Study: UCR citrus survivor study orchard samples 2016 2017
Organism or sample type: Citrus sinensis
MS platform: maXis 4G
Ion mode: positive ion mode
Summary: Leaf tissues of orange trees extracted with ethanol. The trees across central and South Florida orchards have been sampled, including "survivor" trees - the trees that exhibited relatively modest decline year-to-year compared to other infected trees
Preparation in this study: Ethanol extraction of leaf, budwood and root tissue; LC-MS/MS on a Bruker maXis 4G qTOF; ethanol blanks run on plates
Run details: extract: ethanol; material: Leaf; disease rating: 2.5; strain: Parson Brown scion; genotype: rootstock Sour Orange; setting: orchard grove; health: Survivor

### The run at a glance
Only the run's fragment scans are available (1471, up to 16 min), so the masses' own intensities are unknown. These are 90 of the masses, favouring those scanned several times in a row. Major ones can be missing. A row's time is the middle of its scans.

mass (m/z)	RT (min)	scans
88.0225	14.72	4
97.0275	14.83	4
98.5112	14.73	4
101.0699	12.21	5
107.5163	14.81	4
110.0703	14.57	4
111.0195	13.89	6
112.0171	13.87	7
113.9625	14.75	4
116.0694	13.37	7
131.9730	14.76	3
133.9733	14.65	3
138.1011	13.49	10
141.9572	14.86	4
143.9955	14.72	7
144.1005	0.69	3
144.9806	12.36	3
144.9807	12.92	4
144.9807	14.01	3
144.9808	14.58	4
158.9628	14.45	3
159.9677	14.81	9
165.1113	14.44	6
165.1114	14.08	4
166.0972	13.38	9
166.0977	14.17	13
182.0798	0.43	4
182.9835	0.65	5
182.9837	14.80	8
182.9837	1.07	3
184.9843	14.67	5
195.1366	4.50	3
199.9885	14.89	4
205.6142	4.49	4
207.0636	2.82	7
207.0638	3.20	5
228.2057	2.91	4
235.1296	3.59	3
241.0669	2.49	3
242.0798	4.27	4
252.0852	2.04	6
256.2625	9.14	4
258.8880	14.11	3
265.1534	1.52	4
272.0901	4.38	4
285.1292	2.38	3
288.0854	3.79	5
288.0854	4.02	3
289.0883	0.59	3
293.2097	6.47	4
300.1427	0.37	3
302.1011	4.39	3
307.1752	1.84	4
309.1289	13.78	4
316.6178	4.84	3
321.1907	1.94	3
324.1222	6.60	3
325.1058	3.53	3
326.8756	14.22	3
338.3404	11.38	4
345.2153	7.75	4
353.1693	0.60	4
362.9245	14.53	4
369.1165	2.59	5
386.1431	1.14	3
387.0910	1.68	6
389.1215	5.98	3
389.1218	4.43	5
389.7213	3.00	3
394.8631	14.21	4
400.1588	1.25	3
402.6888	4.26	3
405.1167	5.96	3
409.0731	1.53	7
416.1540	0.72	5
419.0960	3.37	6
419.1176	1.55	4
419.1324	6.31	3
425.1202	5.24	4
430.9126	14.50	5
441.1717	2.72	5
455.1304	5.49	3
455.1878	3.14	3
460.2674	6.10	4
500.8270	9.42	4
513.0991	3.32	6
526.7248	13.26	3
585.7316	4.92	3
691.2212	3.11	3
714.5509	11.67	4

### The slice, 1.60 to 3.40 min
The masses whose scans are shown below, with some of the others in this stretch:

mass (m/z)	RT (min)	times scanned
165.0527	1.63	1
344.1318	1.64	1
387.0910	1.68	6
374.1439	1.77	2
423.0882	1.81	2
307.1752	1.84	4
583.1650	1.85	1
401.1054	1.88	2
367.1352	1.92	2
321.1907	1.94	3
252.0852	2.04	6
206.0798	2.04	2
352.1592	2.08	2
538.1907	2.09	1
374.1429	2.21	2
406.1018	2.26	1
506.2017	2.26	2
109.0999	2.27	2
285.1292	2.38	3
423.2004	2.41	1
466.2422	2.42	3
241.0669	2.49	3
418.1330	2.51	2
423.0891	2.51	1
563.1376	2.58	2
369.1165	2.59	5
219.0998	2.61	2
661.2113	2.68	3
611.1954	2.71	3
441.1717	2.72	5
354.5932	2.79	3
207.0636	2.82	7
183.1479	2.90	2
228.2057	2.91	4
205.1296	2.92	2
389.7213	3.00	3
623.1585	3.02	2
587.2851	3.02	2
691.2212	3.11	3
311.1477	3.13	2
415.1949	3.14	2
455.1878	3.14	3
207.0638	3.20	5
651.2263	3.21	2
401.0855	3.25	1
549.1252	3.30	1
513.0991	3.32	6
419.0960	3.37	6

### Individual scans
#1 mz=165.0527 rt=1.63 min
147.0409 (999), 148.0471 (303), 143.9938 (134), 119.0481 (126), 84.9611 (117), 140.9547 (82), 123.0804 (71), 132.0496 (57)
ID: Ion formula probably C9H9O3+. A better scan would help confirm this.

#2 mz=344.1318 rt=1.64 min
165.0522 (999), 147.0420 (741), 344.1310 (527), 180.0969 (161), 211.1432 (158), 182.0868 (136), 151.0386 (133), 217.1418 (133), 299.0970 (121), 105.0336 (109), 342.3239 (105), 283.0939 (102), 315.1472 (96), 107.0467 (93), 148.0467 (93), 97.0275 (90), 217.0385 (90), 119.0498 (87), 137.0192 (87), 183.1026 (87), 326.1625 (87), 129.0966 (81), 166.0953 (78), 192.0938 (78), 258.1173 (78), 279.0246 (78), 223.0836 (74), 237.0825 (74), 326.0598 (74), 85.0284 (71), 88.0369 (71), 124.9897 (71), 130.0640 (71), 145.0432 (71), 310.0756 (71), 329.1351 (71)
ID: The ion is C15H22NO8+.
Fragment ions: 85.0284 = C4H5O2+; 97.0275 = C5H5O2+; 105.0336 = C7H5O+; 147.0420 = C9H7O2+; 151.0386 = C8H7O3+; 165.0522 = C9H9O3+; 344.1310 = precursor
Ranked candidates for C15H18O8 [M+NH4]+: O=C(O)C=Cc1ccc(OC2OC(CO)C(O)C(O)C2O)cc1 10%; Coumaroyl Hexoside, O=C(C=Cc1ccc(O)cc1)OC1OC(CO)C(O)C(O)C1O 8%; other 82%

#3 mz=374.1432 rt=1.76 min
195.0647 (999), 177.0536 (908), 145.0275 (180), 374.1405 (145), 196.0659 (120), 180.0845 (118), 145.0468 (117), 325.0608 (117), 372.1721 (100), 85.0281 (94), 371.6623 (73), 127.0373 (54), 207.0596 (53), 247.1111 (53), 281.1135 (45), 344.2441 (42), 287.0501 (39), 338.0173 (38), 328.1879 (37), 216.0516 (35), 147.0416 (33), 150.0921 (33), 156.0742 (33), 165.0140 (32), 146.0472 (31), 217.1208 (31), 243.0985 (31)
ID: Ion C16H24NO9+, likely [M+NH4]+ of C16H20O9; structure open.
Fragment ions: 85.0281 = C4H5O2+; 127.0373 = C6H7O3+; 145.0275 = C9H5O2+; 177.0536 = C10H9O3+; 180.0845 = C6H14NO5+; 195.0647 = C10H11O4+; 374.1405 = precursor
Ranked candidates for C16H20O9 [M+NH4]+: COc1cc(C=CC(=O)O)ccc1OC1OC(CO)C(O)C(O)C1O 45%; Feruloyl Hexoside, COc1cc(C=CC(=O)OC2OC(CO)C(O)C(O)C2O)ccc1O 12%; COc1ccc(C=CC(=O)O)cc1OC1OC(CO)C(O)C(O)C1O 4%; other 39%

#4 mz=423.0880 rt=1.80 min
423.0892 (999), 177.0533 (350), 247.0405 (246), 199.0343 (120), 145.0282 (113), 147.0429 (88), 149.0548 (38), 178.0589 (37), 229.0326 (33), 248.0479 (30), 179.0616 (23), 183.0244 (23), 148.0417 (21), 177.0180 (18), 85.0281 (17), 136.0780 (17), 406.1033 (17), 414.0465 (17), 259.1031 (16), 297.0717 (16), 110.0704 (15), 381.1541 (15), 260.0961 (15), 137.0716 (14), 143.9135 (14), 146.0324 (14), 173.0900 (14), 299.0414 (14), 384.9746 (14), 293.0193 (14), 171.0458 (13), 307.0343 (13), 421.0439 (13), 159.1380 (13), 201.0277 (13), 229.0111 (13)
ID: Ion C17H20NaO11+, likely [M+Na]+ of C17H20O11; structure open.
Fragment ions: 85.0281 = C4H5O2+; 145.0282 = C9H5O2+; 147.0429 = C9H7O2+; 149.0548 = C7H10NaO2+; 177.0180 = C9H5O4+; 177.0533 = C10H9O3+; 183.0244 = C6H8NaO5+; 199.0343 = C10H8NaO3+; 229.0326 = C9H9O7+; 247.0405 = C7H12NaO8+; 297.0717 = C15H14NaO5+; 423.0892 = precursor
Ranked candidates for C17H20O11 [M+Na]+: COc1cc(C=CC(=O)OC(C(=O)O)C(O)C(OC)C(O)C(=O)O)ccc1O 13%; other 87%

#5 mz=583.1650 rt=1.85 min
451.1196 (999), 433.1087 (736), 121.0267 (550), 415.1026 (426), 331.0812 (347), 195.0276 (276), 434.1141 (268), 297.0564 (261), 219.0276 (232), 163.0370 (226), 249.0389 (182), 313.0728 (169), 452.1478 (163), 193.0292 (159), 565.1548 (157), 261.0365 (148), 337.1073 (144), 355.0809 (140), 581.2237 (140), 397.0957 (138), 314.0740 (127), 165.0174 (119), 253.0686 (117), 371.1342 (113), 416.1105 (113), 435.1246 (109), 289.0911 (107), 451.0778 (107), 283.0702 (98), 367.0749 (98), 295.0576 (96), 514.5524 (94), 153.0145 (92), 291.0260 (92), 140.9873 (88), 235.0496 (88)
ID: The ion is C26H31O15+.
Fragment ions: 121.0267 = C7H5O2+; 163.0370 = C9H7O3+; 165.0174 = C8H5O4+; 195.0276 = C9H7O5+; 219.0276 = C11H7O5+; 249.0389 = C12H9O6+; 253.0686 = C12H13O6+; 261.0365 = C13H9O6+; 289.0911 = C12H17O8+; 295.0576 = C17H11O5+; 297.0564 = C13H13O8+; 313.0728 = C10H17O11+; 337.1073 = C13H21O10+; 355.0809 = C19H15O7+; 397.0957 = C14H21O13+; 415.1026 = C14H23O14+; 433.1087 = C21H21O10+; 435.1246 = C21H23O10+; 451.1196 = C21H23O11+; 565.1548 = C26H29O14+

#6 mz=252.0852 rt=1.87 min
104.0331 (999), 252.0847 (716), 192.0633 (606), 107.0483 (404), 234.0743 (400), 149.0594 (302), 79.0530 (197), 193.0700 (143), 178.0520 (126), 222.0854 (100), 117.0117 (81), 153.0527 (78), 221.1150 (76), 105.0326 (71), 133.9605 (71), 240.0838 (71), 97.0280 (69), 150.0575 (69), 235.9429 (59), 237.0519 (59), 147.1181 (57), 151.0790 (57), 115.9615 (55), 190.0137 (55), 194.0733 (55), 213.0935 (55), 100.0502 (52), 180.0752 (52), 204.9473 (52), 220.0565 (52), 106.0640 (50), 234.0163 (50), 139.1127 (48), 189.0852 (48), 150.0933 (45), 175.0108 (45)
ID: Ion formula probably C12H14NO5+.
Fragment ions: 79.0530 = C6H7+; 97.0280 = C5H5O2+; 104.0331 = C3H6NO3+; 105.0326 = C7H5O+; 106.0640 = C7H8N+; 107.0483 = C7H7O+; 149.0594 = C9H9O2+; 153.0527 = C8H9O3+; 192.0633 = C10H10NO3+; 234.0743 = C12H12NO4+; 252.0847 = precursor

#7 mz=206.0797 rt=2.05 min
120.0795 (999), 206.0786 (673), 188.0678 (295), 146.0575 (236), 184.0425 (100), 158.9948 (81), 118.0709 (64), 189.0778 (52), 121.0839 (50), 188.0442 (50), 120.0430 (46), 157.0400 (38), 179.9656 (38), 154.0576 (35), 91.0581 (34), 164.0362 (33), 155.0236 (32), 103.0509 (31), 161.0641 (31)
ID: The ion is C11H12NO3+. May be an in-source fragment.
Fragment ions: 120.0430 = C7H6NO+; 120.0795 = C8H10N+; 146.0575 = C9H8NO+; 188.0678 = C11H10NO2+; 206.0786 = precursor

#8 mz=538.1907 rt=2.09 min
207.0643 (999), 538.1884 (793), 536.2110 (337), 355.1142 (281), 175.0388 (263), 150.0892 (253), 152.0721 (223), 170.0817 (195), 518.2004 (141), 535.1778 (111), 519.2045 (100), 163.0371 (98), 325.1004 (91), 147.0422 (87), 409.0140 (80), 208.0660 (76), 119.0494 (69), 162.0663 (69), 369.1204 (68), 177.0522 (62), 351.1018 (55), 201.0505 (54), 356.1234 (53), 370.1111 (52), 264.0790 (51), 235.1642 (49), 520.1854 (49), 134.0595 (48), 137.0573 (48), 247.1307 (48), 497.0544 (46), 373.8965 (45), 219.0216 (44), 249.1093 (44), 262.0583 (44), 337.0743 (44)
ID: Ion C25H32NO12+, likely [M+H]+ of C25H31NO12; structure open.
Fragment ions: 119.0494 = C8H7O+; 134.0595 = C8H8NO+; 137.0573 = C8H9O2+; 147.0422 = C9H7O2+; 150.0892 = C9H12NO+; 163.0371 = C9H7O3+; 175.0388 = C10H7O3+; 177.0522 = C10H9O3+; 207.0643 = C11H11O4+; 247.1307 = C15H19O3+; 249.1093 = C14H17O4+; 337.0743 = C12H17O11+; 351.1018 = C17H19O8+; 355.1142 = C20H19O6+; 356.1234 = C23H18NO3+; 370.1111 = C16H20NO9+; 538.1884 = precursor
Ranked candidates for C25H31NO12 [M+H]+: COc1cc(C=CC(=O)OCC2OC(OCc3cnc(C)c(O)c3CO)C(O)C(O)C2O)cc(OC)c1O (in silico) 18%; other 82%

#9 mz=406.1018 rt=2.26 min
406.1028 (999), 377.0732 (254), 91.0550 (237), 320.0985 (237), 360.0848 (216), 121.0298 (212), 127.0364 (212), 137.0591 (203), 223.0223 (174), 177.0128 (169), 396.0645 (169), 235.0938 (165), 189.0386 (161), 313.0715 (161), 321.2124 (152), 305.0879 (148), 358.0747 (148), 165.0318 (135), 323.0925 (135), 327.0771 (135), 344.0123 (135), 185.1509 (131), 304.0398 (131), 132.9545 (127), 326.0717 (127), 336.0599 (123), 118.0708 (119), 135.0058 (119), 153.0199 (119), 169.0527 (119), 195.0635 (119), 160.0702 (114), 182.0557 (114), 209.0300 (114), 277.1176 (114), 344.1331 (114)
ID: Formula C16H18F3N3O4S ([M+H]+), rings plus double bonds: 8. No structure assigned.
Fragment ions: 91.0550 = C4H8FO+; 132.9545 = CF3O2S+; 153.0199 = C4H9O4S+; 160.0702 = C5H10N3O3+; 189.0386 = C5H11F2O3S+; 209.0300 = C10H4F3N2+; 304.0398 = C12H12F2NO4S+; 377.0732 = C15H16F3N2O4S+; 406.1028 = precursor

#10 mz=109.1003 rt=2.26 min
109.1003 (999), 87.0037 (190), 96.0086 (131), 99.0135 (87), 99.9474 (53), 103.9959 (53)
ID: Ion formula probably C8H13+. May be an in-source fragment.

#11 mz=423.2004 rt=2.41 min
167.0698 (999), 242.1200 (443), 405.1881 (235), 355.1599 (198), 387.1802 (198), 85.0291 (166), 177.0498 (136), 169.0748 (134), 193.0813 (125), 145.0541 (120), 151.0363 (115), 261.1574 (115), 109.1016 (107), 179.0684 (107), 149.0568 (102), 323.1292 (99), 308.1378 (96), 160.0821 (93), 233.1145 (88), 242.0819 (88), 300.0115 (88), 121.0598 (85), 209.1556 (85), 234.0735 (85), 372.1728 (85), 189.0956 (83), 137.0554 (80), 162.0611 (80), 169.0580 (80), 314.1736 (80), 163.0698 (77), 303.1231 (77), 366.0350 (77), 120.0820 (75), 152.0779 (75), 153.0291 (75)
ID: Ion formula probably C22H31O8+. A better scan would help confirm this.

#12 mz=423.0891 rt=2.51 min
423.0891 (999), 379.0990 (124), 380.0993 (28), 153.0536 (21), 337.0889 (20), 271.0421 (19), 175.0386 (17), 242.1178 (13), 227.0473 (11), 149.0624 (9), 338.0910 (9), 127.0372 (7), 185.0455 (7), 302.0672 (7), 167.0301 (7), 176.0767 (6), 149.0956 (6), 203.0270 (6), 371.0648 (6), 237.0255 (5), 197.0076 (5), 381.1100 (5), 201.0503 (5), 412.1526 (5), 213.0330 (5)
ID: Ion C17H20NaO11+, likely [M+Na]+ of C17H20O11; structure open.
Fragment ions: 127.0372 = C6H7O3+; 149.0956 = C10H13O+; 153.0536 = C8H9O3+; 167.0301 = C6H8NaO4+; 175.0386 = C10H7O3+; 197.0076 = C8H5O6+; 201.0503 = C10H10NaO3+; 379.0990 = C16H20NaO9+; 423.0891 = precursor

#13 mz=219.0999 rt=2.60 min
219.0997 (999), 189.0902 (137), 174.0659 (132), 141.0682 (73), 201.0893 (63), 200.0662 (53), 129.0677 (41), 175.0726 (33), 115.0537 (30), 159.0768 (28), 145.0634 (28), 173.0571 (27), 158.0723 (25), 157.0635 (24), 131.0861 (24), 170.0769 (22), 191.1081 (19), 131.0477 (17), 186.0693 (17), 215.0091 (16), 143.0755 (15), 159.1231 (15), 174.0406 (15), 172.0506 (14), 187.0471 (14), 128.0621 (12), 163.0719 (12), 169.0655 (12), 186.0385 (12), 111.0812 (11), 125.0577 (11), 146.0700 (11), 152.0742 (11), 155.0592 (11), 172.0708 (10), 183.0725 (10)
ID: The ion is C13H15O3+.
Fragment ions: 115.0537 = C9H7+; 125.0577 = C7H9O2+; 129.0677 = C10H9+; 131.0477 = C9H7O+; 141.0682 = C11H9+; 145.0634 = C10H9O+; 157.0635 = C11H9O+; 173.0571 = C11H9O2+; 175.0726 = C11H11O2+; 189.0902 = C12H13O2+; 201.0893 = C13H13O2+; 219.0997 = precursor

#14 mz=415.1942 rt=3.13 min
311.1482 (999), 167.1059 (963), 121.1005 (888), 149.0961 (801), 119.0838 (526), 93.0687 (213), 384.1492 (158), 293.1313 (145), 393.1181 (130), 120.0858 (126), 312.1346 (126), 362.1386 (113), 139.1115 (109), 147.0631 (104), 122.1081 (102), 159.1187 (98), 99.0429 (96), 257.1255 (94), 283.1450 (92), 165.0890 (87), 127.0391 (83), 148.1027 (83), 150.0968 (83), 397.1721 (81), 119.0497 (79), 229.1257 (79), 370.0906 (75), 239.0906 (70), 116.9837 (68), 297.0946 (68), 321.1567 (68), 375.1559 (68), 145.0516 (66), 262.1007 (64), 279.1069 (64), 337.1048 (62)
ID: The ion is C20H31O9+.
Fragment ions: 93.0687 = C7H9+; 99.0429 = C5H7O2+; 119.0838 = C9H11+; 121.1005 = C9H13+; 127.0391 = C6H7O3+; 139.1115 = C9H15O+; 147.0631 = C6H11O4+; 149.0961 = C10H13O+; 165.0890 = C10H13O2+; 167.1059 = C10H15O2+; 239.0906 = C12H15O5+; 279.1069 = C11H19O8+; 297.0946 = C14H17O7+; 311.1482 = C16H23O6+

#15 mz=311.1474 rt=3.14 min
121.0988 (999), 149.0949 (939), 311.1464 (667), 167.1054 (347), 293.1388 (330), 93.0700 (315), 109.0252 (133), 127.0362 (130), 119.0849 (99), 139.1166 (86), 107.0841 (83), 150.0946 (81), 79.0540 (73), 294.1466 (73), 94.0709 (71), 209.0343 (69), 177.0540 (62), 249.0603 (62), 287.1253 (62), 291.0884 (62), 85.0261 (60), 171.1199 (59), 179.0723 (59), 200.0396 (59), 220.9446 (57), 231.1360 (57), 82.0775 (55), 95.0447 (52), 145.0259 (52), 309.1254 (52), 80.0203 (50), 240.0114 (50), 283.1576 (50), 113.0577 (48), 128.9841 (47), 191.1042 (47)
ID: The ion is C16H23O6+.
Fragment ions: 79.0540 = C6H7+; 93.0700 = C7H9+; 107.0841 = C8H11+; 113.0577 = C6H9O2+; 119.0849 = C9H11+; 121.0988 = C9H13+; 145.0259 = C9H5O2+; 149.0949 = C10H13O+; 167.1054 = C10H15O2+; 177.0540 = C10H9O3+; 191.1042 = C12H15O2+; 231.1360 = C15H19O2+; 311.1464 = precursor

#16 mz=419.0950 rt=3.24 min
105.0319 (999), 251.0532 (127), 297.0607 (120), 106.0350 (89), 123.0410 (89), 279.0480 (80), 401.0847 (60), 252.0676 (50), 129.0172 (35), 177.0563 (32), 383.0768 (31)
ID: The ion is C20H19O10+.
Fragment ions: 105.0319 = C7H5O+; 251.0532 = C12H11O6+; 279.0480 = C13H11O7+; 401.0847 = C20H17O9+

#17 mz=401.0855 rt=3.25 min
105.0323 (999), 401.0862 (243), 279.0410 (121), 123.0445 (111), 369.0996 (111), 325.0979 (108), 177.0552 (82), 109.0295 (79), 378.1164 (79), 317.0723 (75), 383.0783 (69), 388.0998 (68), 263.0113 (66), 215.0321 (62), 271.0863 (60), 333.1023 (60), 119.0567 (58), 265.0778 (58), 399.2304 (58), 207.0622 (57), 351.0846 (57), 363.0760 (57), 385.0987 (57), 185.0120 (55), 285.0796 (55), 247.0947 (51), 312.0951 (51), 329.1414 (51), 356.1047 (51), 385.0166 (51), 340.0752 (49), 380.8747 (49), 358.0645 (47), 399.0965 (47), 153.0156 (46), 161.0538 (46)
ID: The ion is C20H17O9+. Another ion of the same compound would help confirm this.
Fragment ions: 105.0323 = C7H5O+; 153.0156 = C7H5O4+; 207.0622 = C11H11O4+; 215.0321 = C12H7O4+; 401.0862 = precursor

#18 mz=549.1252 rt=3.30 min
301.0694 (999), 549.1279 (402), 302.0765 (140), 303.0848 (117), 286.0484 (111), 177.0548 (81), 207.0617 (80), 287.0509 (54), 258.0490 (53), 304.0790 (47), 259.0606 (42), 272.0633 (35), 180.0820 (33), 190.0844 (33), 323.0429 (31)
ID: Ion formula probably C25H25O14+.
Fragment ions: 207.0617 = C11H11O4+; 301.0694 = C16H13O6+; 303.0848 = C16H15O6+
Ranked candidates for C25H24O14 [M+H]+: COc1c(OC2OC(COC(=O)CC(=O)O)C(O)C(O)C2O)cc2occ(-c3ccc(O)cc3)c(=O)c2c1O 21%; COc1c(OC2OC(COC(=O)CC(=O)O)C(O)C(O)C2O)cc2oc(-c3ccc(O)cc3)cc(=O)c2c1O 12%; Chrysoeriol 7-O-(6''-malonyl-glucoside), COc1cc(-c2cc(=O)c3c(O)cc(OC4OC(COC(=O)CC(=O)O)C(O)C(O)C4O)cc3o2)ccc1O 8%; other 59%

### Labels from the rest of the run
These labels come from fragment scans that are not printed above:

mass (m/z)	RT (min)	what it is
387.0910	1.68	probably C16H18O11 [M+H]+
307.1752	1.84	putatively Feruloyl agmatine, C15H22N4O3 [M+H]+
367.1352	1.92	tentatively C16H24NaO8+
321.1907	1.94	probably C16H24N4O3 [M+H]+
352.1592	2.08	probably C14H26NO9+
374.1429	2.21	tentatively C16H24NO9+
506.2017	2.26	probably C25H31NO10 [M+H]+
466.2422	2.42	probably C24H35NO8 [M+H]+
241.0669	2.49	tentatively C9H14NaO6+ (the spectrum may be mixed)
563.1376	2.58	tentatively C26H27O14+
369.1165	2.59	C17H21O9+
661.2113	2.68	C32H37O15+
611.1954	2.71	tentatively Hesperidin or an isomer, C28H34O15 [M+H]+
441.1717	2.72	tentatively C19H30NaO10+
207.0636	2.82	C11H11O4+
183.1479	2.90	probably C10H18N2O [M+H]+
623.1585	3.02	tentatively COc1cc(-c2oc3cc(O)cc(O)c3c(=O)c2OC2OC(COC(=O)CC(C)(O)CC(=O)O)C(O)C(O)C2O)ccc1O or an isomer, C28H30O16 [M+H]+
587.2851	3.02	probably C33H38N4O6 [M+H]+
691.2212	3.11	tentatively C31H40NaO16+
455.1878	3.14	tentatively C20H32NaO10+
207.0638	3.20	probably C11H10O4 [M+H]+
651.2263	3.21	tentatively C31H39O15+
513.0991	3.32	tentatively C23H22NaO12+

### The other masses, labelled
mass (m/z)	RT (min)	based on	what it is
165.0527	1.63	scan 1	tentatively C9H9O3+
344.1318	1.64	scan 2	C15H22NO8+
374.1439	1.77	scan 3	probably C16H20O9 [M+NH4]+
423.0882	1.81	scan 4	probably C17H20O11 [M+Na]+
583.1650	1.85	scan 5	C26H31O15+
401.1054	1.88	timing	probably [M+H]+ of the molecule that gives 423.0882 (C17H20O11)
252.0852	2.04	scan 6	tentatively C12H14NO5+
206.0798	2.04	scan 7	C11H12NO3+
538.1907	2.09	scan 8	probably C25H31NO12 [M+H]+
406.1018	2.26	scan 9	probably C16H18F3N3O4S [M+H]+
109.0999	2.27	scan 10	tentatively C8H13+
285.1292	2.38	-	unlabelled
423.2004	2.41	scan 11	tentatively C22H31O8+
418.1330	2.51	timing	probably [M+NH4]+ of the molecule that gives 423.0891 (C17H20O11)
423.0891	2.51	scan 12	probably C17H20O11 [M+Na]+
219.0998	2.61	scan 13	C13H15O3+
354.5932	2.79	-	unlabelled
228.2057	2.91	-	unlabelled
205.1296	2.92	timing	probably [M+Na]+ of the molecule that gives 183.1479 (C10H18N2O)
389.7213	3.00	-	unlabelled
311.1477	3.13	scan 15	C16H23O6+
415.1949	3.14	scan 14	C20H31O9+
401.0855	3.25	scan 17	probably C20H17O9+
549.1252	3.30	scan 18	tentatively C25H25O14+
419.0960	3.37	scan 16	C20H19O10+

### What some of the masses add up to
- At 1.81 min, 2 masses probably come from one molecule, C17H20O11: 423.0882 [M+Na]+ and 401.1054 [M+H]+.
- At 2.51 min, 2 masses probably come from one molecule, C17H20O11: 423.0891 [M+Na]+ and 418.1330 [M+NH4]+.
- At 2.90 min, 2 masses probably come from one molecule, C10H18N2O: 183.1479 [M+H]+ and 205.1296 [M+Na]+.